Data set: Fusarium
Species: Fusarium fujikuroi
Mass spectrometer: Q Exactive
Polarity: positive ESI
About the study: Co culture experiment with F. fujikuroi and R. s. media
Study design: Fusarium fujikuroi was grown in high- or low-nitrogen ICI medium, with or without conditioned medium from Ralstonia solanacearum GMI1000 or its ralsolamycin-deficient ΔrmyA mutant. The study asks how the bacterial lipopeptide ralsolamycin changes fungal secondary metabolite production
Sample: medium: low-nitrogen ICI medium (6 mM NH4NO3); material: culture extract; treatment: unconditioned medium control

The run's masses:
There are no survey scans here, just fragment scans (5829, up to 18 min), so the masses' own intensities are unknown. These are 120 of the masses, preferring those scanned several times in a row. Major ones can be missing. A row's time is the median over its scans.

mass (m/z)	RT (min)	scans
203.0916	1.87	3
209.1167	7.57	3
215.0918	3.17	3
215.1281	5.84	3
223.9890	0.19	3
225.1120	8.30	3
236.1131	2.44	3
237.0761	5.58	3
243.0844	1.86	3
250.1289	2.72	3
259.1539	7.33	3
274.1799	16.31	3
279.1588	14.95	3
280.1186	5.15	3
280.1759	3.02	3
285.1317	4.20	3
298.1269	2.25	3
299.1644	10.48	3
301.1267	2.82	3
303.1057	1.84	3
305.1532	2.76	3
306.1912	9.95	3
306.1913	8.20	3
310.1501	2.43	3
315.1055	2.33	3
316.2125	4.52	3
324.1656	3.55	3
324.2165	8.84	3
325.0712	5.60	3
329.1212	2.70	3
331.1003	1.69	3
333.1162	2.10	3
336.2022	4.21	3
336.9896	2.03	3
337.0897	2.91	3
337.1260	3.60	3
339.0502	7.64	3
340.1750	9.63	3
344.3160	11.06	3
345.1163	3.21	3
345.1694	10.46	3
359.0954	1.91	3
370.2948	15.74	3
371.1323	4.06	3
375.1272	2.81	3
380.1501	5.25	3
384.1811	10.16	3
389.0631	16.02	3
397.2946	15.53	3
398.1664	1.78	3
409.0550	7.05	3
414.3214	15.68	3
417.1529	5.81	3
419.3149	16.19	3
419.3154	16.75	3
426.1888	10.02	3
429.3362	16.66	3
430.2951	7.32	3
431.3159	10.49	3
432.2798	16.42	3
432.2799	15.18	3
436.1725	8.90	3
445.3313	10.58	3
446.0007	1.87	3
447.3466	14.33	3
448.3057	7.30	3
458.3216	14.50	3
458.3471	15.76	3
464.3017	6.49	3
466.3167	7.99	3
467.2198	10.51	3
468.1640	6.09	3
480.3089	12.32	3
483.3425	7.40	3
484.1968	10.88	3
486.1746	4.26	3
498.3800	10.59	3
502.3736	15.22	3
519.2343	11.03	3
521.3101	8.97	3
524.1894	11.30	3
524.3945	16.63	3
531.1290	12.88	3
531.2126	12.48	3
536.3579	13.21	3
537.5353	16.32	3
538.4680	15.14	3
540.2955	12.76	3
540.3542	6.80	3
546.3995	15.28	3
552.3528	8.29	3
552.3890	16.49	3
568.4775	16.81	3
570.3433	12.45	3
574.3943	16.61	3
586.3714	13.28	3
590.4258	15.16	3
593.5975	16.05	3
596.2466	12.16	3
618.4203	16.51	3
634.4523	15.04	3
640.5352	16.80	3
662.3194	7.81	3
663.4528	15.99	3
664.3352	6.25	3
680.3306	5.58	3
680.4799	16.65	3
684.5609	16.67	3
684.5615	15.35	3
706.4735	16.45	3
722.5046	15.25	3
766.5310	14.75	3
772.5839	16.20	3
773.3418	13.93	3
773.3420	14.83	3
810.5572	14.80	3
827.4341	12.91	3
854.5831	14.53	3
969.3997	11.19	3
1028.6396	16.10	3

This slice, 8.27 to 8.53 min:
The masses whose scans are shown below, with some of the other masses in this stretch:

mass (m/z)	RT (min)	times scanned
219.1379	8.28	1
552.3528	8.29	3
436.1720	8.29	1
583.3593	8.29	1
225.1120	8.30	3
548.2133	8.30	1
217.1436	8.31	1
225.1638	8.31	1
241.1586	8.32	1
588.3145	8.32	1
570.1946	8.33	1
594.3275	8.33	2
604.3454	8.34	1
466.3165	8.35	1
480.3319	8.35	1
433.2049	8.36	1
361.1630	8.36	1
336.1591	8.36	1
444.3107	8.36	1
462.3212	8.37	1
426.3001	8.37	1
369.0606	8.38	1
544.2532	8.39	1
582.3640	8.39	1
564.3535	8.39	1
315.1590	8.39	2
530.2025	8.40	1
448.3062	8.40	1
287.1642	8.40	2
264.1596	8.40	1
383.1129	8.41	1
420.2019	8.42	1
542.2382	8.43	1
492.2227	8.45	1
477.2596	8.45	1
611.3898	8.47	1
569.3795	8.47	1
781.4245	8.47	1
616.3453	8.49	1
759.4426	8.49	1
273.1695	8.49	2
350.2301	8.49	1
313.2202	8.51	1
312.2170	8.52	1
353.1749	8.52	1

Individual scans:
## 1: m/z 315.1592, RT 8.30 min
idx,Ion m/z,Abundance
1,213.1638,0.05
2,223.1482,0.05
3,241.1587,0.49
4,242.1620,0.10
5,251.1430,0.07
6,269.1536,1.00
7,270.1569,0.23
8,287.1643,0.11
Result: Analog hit: 8,9-epoxy-14-oxo-germacra-1,10E,4,5Z,7,11-trienolide | C=C1C(=O)OC2C=C(C)CCC=C(C=O)C3OC3C12 | [M+H]+ | delta +54.0470 | +C4H6. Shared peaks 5, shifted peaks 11. Ion C19H23O4+, neutral C19H22O4. Treat the relationship as a lead only.
Annotated peaks:
213.1638 C16H21+
223.1482 C17H19+
241.1587 C17H21O+
251.1430 C18H19O+
269.1536 C18H21O2+
287.1643 C18H23O3+

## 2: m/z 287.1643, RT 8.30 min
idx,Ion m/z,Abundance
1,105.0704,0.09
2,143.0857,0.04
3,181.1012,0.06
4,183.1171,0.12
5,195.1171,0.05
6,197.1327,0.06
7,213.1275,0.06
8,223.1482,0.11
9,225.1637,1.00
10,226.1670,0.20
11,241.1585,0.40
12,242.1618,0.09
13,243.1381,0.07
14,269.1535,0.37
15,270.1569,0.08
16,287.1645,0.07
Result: The ion is C18H23O3+.
Annotated peaks:
105.0704 C8H9+
143.0857 C11H11+
181.1012 C14H13+
183.1171 C14H15+
195.1171 C15H15+
197.1327 C15H17+
213.1275 C15H17O+
223.1482 C17H19+
225.1637 C17H21+
241.1585 C17H21O+
243.1381 C16H19O2+
269.1535 C18H21O2+
287.1645 precursor

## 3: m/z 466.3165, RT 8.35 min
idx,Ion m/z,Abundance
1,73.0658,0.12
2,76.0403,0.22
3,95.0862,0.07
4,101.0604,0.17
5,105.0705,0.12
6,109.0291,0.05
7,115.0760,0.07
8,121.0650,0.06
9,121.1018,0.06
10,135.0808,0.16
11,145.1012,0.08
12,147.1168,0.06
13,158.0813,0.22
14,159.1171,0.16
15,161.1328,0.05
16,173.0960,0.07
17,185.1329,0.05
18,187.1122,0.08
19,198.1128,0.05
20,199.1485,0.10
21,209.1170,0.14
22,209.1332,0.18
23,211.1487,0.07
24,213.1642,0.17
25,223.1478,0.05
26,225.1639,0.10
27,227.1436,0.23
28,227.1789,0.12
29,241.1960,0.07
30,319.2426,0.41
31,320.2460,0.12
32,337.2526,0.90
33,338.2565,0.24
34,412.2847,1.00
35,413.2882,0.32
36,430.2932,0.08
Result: Level 3: C26H43NO6 | [M+H]+ | glycocholic acid or isomer | CC(CCC(=O)NCC(=O)O)C1CCC2C3C(O)CC4CC(O)CCC4(C)C3CC(O)C12C.
Annotated peaks:
76.0403 C2H6NO2+
95.0862 C7H11+
105.0705 C8H9+
121.1018 C9H13+
145.1012 C11H13+
147.1168 C11H15+
158.0813 C7H12NO3+
159.1171 C12H15+
161.1328 C12H17+
185.1329 C14H17+
199.1485 C15H19+
209.1332 C16H17+
211.1487 C16H19+
213.1642 C16H21+
223.1478 C17H19+
225.1639 C17H21+
227.1436 C16H19O+
241.1960 C18H25+
319.2426 C24H31+
337.2526 C24H33O+
412.2847 C26H38NO3+

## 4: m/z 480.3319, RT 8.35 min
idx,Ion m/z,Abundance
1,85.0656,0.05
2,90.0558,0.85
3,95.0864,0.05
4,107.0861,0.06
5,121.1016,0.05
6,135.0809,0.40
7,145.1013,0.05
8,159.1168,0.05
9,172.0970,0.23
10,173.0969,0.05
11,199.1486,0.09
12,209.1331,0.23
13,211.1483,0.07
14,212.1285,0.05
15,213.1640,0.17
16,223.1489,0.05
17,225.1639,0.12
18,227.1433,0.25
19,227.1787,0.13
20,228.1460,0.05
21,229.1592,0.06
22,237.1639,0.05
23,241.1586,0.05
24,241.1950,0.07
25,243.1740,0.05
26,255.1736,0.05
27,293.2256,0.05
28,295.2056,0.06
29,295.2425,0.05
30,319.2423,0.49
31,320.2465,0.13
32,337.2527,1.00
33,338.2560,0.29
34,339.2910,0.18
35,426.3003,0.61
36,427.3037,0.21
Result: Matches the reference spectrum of Ala-CA. Formula C27H45NO6, ion [M+H]+, structure CC(NC(=O)CCC(C)C1CCC2C3C(O)CC4CC(O)CCC4(C)C3CC(O)C12C)C(=O)O. No standard was run, so an isomer is possible.
Annotated peaks:
90.0558 C3H8NO2+
95.0864 C7H11+
107.0861 C8H11+
121.1016 C9H13+
145.1013 C11H13+
159.1168 C12H15+
172.0970 C8H14NO3+ (piece *C(C)CCC(=O)NC(C)C(=O)O)
199.1486 C15H19+
209.1331 C16H17+
211.1483 C16H19+
213.1640 C16H21+
223.1489 C17H19+
225.1639 C17H21+
227.1433 C16H19O+
229.1592 C16H21O+
237.1639 C18H21+
241.1586 C17H21O+
241.1950 C18H25+
243.1740 C17H23O+
319.2423 C24H31+
337.2527 C24H33O+
426.3003 C27H40NO3+

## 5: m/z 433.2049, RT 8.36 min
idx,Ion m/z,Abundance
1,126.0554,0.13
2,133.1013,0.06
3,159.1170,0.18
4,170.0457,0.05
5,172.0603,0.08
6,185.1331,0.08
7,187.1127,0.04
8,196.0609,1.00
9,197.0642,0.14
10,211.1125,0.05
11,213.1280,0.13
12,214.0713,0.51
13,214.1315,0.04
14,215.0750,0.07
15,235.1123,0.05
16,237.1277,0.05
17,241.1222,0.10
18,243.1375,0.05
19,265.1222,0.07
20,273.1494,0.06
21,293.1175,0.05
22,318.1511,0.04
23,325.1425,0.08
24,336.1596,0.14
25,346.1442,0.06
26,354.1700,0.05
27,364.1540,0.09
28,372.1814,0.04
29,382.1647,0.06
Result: Probably not a sample metabolite as such: calcium adduct ion, CaC14H37N2O10+.

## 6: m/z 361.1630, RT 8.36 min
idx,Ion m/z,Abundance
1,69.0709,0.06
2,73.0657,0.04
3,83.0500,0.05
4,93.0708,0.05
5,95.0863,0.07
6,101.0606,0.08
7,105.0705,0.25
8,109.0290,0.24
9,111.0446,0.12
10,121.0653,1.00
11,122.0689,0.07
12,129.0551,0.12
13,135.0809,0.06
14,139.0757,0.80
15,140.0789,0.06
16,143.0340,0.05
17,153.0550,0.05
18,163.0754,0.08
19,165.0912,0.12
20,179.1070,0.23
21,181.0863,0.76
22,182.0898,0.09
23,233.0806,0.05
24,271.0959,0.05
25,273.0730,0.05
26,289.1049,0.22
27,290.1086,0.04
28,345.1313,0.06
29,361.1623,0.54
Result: Possibly a dimer of the ion at 181.0863. Low-mass fragments fit 135.0809 C9H11O+, 129.0551 C6H9O3+, 121.0653 C8H9O+, 111.0446 C6H7O2+, 109.0290 C6H5O2+, 105.0705 C8H9+, 101.0606 C5H9O2+, 95.0863 C7H11+, 93.0708 C7H9+, 83.0500 C5H7O+, 69.0709 C5H9+.

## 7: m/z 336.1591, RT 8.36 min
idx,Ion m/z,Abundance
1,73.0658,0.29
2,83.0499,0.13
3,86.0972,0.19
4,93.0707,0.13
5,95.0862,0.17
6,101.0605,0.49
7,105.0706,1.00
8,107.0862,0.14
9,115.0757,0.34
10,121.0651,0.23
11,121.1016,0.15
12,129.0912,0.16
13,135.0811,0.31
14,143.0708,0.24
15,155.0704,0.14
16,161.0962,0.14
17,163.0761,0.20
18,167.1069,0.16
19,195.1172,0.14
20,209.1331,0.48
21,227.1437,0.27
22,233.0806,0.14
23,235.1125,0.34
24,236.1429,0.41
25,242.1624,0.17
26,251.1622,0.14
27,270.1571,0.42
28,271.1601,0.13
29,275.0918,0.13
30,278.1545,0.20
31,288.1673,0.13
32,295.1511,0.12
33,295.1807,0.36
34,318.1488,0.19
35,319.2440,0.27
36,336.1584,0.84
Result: Candidate ion formulas, none certain: C21H22NO3+, score 0.85. The first would be C21H21NO3 as [M+H]+. Assuming C21H22NO3+: fragment formulas: 318.1488 C21H20NO2+, 278.1545 C19H20NO+, 235.1125 C17H15O+, 227.1437 C16H19O+, 209.1331 C16H17+, 195.1172 C15H15+, 167.1069 C10H15O2+, 163.0761 C10H11O2+, 161.0962 C11H13O+, 155.0704 C8H11O3+, 143.0708 C7H11O3+, 135.0811 C9H11O+, 129.0912 C7H13O2+, 121.1016 C9H13+, 121.0651 C8H9O+, 115.0757 C6H11O2+, 107.0862 C8H11+, 105.0706 C8H9+, 101.0605 C5H9O2+, 95.0862 C7H11+, 93.0707 C7H9+, 86.0972 C5H12N+, 83.0499 C5H7O+, 73.0658 C4H9O+. Precursor loses H2O to 318.1488.

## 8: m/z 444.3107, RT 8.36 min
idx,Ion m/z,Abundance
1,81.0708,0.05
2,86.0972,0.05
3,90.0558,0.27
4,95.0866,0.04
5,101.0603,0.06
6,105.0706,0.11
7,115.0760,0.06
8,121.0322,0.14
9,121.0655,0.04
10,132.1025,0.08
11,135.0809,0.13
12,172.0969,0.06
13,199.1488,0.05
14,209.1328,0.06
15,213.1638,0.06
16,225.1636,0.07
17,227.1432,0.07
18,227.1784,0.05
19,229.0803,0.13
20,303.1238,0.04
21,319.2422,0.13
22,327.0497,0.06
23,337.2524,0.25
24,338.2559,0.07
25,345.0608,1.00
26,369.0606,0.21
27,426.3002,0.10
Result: The ion is C27H42NO4+. Much of the strong signal is not assigned to this ion.

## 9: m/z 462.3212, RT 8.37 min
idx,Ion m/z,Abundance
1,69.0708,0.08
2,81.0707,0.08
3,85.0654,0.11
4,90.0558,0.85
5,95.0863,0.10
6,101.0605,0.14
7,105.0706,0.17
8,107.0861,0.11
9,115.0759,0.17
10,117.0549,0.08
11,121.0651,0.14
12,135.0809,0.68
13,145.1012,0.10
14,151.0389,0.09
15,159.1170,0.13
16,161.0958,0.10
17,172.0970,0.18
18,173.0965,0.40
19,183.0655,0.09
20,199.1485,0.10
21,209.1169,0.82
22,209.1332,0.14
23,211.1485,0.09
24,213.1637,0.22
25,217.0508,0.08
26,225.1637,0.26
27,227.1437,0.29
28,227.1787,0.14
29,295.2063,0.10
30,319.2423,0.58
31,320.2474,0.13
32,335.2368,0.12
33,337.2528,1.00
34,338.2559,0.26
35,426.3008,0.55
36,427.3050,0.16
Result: The ion is C27H44NO5+. Class: Steroids and steroid derivatives.
Annotated peaks:
69.0708 C5H9+
81.0707 C6H9+
85.0654 C5H9O+
90.0558 C3H8NO2+
95.0863 C7H11+
101.0605 C5H9O2+
105.0706 C8H9+
107.0861 C8H11+
115.0759 C6H11O2+
117.0549 C5H9O3+
121.0651 C8H9O+
135.0809 C9H11O+
145.1012 C11H13+
151.0389 C8H7O3+
159.1170 C12H15+
161.0958 C11H13O+
172.0970 C8H14NO3+
173.0965 C12H13O+
183.0655 C9H11O4+
199.1485 C15H19+
209.1169 C12H17O3+
209.1332 C16H17+
211.1485 C16H19+
213.1637 C16H21+
217.0508 C12H9O4+
225.1637 C17H21+
227.1437 C16H19O+
319.2423 C24H31+
335.2368 C24H31O+
337.2528 C24H33O+
426.3008 C27H40NO3+

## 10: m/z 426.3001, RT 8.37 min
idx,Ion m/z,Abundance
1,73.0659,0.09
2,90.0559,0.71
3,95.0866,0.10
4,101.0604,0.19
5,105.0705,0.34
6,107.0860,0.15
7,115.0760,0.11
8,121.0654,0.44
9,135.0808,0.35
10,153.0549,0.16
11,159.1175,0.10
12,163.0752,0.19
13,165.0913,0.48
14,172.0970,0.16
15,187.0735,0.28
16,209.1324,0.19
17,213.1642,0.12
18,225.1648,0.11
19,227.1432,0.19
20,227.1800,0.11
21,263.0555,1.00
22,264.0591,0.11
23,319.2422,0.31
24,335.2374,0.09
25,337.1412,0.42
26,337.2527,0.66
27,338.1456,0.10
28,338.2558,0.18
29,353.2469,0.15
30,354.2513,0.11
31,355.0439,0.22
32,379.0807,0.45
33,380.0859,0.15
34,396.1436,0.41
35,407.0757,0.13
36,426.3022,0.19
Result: Likely formula C27H43NO5 ([M+H-2H2O]+, ion C27H40NO3+).
Annotated peaks:
73.0659 C4H9O+
90.0559 C3H8NO2+
95.0866 C7H11+
101.0604 C5H9O2+
105.0705 C8H9+
107.0860 C8H11+
115.0760 C6H11O2+
121.0654 C8H9O+
135.0808 C9H11O+
153.0549 C8H9O3+
159.1175 C12H15+
163.0752 C10H11O2+
165.0913 C10H13O2+
172.0970 C8H14NO3+
209.1324 C16H17+
213.1642 C16H21+
225.1648 C17H21+
227.1432 C16H19O+
227.1800 C17H23+
319.2422 C24H31+
335.2374 C24H31O+
337.2527 C24H33O+
353.2469 C24H33O2+
426.3022 precursor

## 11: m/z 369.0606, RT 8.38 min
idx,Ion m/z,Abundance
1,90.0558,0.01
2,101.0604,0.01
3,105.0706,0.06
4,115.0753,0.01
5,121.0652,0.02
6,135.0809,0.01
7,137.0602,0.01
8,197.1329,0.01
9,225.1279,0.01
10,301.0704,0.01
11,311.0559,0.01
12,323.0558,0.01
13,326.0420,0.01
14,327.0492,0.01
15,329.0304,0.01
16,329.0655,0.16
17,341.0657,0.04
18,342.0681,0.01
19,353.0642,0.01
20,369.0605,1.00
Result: Ion formula probably C19H13O8+.
Annotated peaks:
311.0559 C17H11O6+
323.0558 C18H11O6+
329.0304 C16H9O8+
341.0657 C18H13O7+
369.0605 precursor

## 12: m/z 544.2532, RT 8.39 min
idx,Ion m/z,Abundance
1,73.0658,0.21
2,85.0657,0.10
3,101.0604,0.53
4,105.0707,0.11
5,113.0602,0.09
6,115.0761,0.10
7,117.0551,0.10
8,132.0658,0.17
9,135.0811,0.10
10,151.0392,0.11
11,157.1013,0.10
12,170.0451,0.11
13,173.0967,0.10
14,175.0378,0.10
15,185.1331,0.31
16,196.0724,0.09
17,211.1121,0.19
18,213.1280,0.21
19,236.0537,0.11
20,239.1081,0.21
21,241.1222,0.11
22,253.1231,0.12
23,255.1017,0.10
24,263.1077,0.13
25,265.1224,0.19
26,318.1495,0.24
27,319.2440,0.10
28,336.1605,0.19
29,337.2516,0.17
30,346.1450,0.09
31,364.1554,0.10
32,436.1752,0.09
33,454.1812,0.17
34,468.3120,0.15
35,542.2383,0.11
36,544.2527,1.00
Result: Candidate ion formulas, none certain: C29H38NO9+, score 0.54. Assuming C29H38NO9+: fragment formulas: 364.1554 C22H22NO4+, 336.1605 C21H22NO3+, 319.2440 C24H31+, 318.1495 C21H20NO2+, 265.1224 C18H17O2+, 263.1077 C18H15O2+, 255.1017 C16H15O3+, 253.1231 C17H17O2+, 241.1222 C16H17O2+, 239.1081 C16H15O2+, 213.1280 C15H17O+, 211.1121 C15H15O+, 185.1331 C14H17+, 173.0967 C12H13O+, 170.0451 C7H8NO4+, 157.1013 C12H13+, 151.0392 C8H7O3+, 135.0811 C9H11O+, 132.0658 C5H10NO3+, 117.0551 C5H9O3+, 115.0761 C6H11O2+, 113.0602 C6H9O2+, 105.0707 C8H9+, 101.0604 C5H9O2+, 85.0657 C5H9O+, 73.0658 C4H9O+.

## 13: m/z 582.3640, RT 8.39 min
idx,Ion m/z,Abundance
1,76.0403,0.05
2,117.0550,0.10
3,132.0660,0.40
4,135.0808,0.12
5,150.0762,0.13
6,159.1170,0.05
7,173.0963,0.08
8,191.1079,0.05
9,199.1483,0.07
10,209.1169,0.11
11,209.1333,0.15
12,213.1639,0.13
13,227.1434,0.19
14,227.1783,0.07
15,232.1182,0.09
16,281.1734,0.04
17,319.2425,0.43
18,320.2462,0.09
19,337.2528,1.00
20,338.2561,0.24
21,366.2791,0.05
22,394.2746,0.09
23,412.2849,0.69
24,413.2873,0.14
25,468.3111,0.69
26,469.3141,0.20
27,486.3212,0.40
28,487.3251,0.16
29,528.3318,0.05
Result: Ion formula probably C31H52NO9+. This ion alone may not settle the call.
Annotated peaks:
76.0403 C2H6NO2+
117.0550 C5H9O3+
132.0660 C5H10NO3+
135.0808 C9H11O+
150.0762 C5H12NO4+
159.1170 C12H15+
173.0963 C12H13O+
191.1079 C12H15O2+
199.1483 C15H19+
209.1169 C12H17O3+
209.1333 C16H17+
213.1639 C16H21+
227.1434 C16H19O+
232.1182 C10H18NO5+
319.2425 C24H31+
412.2849 C23H40O6+•
468.3111 C29H42NO4+
486.3212 C29H44NO5+
528.3318 C31H46NO6+

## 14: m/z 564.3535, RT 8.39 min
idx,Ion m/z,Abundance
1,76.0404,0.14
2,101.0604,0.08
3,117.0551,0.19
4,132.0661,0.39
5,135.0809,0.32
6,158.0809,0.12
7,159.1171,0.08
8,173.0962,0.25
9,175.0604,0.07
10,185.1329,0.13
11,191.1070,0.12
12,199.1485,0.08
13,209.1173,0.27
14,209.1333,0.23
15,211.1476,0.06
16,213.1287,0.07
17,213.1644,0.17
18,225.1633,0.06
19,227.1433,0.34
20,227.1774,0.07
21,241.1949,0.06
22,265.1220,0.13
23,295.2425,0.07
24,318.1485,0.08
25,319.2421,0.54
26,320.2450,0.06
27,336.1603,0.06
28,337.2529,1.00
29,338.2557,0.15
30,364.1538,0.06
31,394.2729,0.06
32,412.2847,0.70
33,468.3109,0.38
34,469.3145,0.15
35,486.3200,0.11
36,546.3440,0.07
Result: Ion formula probably C31H50NO8+.
Annotated peaks:
76.0404 C2H6NO2+
101.0604 C5H9O2+
117.0551 C5H9O3+
132.0661 C5H10NO3+
135.0809 C9H11O+
158.0809 C7H12NO3+
159.1171 C12H15+
173.0962 C12H13O+
175.0604 C7H11O5+
185.1329 C14H17+
191.1070 C12H15O2+
199.1485 C15H19+
209.1173 C12H17O3+
209.1333 C16H17+
213.1287 C15H17O+
213.1644 C16H21+
227.1433 C16H19O+
241.1949 C18H25+
265.1220 C18H17O2+
295.2425 C22H31+
337.2529 C24H33O+
412.2847 C26H38NO3+
468.3109 C29H42NO4+
486.3200 C26H46O8+•
546.3440 C31H48NO7+

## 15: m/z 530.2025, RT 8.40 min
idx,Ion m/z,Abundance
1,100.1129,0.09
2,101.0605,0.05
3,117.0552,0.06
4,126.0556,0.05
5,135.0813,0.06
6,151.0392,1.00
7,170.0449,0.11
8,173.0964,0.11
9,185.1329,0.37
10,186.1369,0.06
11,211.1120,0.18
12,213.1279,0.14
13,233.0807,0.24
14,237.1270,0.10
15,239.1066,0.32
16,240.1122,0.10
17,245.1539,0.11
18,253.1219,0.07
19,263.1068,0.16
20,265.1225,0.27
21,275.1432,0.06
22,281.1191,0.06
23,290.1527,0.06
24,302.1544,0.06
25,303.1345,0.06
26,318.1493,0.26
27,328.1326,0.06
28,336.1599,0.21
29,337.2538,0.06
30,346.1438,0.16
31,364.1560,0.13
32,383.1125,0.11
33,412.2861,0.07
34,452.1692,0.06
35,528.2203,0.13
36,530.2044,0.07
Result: Likely formula C27H31NO10 ([M+H]+, ion C27H32NO10+).
Annotated peaks:
100.1129 C6H14N+
101.0605 C5H9O2+
117.0552 C5H9O3+
126.0556 C6H8NO2+
135.0813 C9H11O+
151.0392 C8H7O3+
170.0449 C7H8NO4+
173.0964 C12H13O+
185.1329 C14H17+
211.1120 C15H15O+
213.1279 C15H17O+
233.0807 C13H13O4+
237.1270 C17H17O+
239.1066 C16H15O2+
245.1539 C16H21O2+
253.1219 C17H17O2+
263.1068 C18H15O2+
265.1225 C18H17O2+
275.1432 C20H19O+
281.1191 C18H17O3+
302.1544 C21H20NO+
318.1493 C21H20NO2+
336.1599 C21H22NO3+
346.1438 C22H20NO3+
364.1560 C22H22NO4+
383.1125 C21H19O7+
530.2044 precursor

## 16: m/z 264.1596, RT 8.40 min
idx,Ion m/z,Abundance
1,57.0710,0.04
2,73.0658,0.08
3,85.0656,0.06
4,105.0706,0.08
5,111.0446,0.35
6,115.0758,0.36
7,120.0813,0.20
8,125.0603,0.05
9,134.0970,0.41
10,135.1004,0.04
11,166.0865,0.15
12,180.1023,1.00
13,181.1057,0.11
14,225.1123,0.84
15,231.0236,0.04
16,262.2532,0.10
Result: Likely formula C15H21NO3 ([M+H]+, ion C15H22NO3+). Class: Carboxylic acids and derivatives.
Annotated peaks:
57.0710 C4H9+
73.0658 C4H9O+
85.0656 C5H9O+
105.0706 C8H9+
111.0446 C6H7O2+
115.0758 C6H11O2+
120.0813 C8H10N+
125.0603 C7H9O2+
134.0970 C9H12N+
166.0865 C9H12NO2+
180.1023 C10H14NO2+

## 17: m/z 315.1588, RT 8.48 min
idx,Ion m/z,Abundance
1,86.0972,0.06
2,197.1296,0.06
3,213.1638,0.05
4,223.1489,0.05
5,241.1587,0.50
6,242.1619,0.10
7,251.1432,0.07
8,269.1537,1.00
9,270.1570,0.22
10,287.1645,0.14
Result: The ion is C19H23O4+.
Annotated peaks:
213.1638 C16H21+
223.1489 C17H19+
241.1587 C17H21O+
251.1432 C18H19O+
269.1537 C18H21O2+
287.1645 C18H23O3+

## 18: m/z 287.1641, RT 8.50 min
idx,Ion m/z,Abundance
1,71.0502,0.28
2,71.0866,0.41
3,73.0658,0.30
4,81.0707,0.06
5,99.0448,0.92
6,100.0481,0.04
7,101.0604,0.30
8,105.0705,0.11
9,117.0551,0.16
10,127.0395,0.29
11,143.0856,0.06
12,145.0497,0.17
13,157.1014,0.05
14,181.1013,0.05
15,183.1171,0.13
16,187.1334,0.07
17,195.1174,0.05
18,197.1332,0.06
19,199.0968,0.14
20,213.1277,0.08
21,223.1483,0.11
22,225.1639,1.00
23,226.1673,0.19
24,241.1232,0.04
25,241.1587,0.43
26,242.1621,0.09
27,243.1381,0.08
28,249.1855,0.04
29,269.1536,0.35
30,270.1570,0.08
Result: The ion is C18H23O3+.
Annotated peaks:
71.0502 C4H7O+
71.0866 C5H11+
73.0658 C4H9O+
81.0707 C6H9+
99.0448 C5H7O2+
101.0604 C5H9O2+
105.0705 C8H9+
117.0551 C5H9O3+
127.0395 C6H7O3+
143.0856 C11H11+
157.1014 C12H13+
181.1013 C14H13+
183.1171 C14H15+
187.1334 C10H19O3+
195.1174 C15H15+
197.1332 C15H17+
213.1277 C15H17O+
223.1483 C17H19+
225.1639 C17H21+
241.1232 C16H17O2+
241.1587 C17H21O+
243.1381 C16H19O2+
269.1536 C18H21O2+

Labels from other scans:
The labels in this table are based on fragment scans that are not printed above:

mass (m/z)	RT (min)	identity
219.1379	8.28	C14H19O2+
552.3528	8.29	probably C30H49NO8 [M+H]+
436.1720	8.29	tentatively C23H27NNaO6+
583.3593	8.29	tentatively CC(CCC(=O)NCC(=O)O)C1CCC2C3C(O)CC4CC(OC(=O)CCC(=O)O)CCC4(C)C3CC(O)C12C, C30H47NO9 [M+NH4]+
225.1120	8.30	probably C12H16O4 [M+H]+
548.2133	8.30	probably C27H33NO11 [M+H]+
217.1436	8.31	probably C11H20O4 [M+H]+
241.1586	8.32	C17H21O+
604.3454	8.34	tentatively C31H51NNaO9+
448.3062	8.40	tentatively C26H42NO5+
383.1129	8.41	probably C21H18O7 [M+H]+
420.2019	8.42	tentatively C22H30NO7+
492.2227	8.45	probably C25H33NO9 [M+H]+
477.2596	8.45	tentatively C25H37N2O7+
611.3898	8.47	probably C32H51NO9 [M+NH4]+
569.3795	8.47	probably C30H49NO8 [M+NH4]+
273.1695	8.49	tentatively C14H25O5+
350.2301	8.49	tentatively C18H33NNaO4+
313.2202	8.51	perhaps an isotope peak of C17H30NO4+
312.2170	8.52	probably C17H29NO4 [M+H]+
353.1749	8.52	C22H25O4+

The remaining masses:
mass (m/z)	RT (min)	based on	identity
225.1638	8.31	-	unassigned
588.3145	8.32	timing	probably [M+Na]+ of the molecule that gives 583.3593 (C30H47NO9)
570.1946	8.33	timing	probably [M+Na]+ of the molecule that gives 548.2133 (C27H33NO11)
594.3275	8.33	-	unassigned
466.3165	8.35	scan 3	tentatively glycocholic acid or an isomer, C26H43NO6 [M+H]+
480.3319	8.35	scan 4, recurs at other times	putatively Ala-CA, C27H45NO6 [M+H]+ (perhaps background, or a peak's tail)
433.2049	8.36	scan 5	probably a calcium adduct ion
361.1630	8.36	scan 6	unassigned
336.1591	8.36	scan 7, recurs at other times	unassigned (perhaps background, or a peak's tail)
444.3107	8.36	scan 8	probably C27H42NO4+ (the spectrum may be mixed)
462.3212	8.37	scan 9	C27H44NO5+
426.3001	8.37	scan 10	probably C27H43NO5 [M+H-2H2O]+
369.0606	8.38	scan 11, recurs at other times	tentatively C19H13O8+ (perhaps background, or a peak's tail)
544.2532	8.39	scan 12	unassigned
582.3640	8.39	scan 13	tentatively C31H52NO9+
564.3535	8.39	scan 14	tentatively C31H50NO8+
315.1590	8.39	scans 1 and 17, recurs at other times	probably C19H22O4 [M+H]+ (perhaps background, or a peak's tail)
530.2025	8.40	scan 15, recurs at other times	probably C27H31NO10 [M+H]+ (perhaps background, or a peak's tail)
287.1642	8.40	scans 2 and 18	C18H23O3+
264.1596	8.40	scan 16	probably C15H21NO3 [M+H]+
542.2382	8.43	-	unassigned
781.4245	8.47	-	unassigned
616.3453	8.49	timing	probably [M+Na]+ of the molecule that gives 611.3898 (C32H51NO9)
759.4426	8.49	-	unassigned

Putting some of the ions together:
- At 8.29 min, 2 masses probably come from one molecule, tentatively CC(CCC(=O)NCC(=O)O)C1CCC2C3C(O)CC4CC(OC(=O)CCC(=O)O)CCC4(C)C3CC(O)C12C (C30H47NO9): 583.3593 [M+NH4]+ and 588.3145 [M+Na]+.
- At 8.30 min, 2 masses probably come from one molecule, C27H33NO11: 548.2133 [M+H]+ and 570.1946 [M+Na]+.
- At 8.47 min, 2 masses probably come from one molecule, C32H51NO9: 611.3898 [M+NH4]+ and 616.3453 [M+Na]+.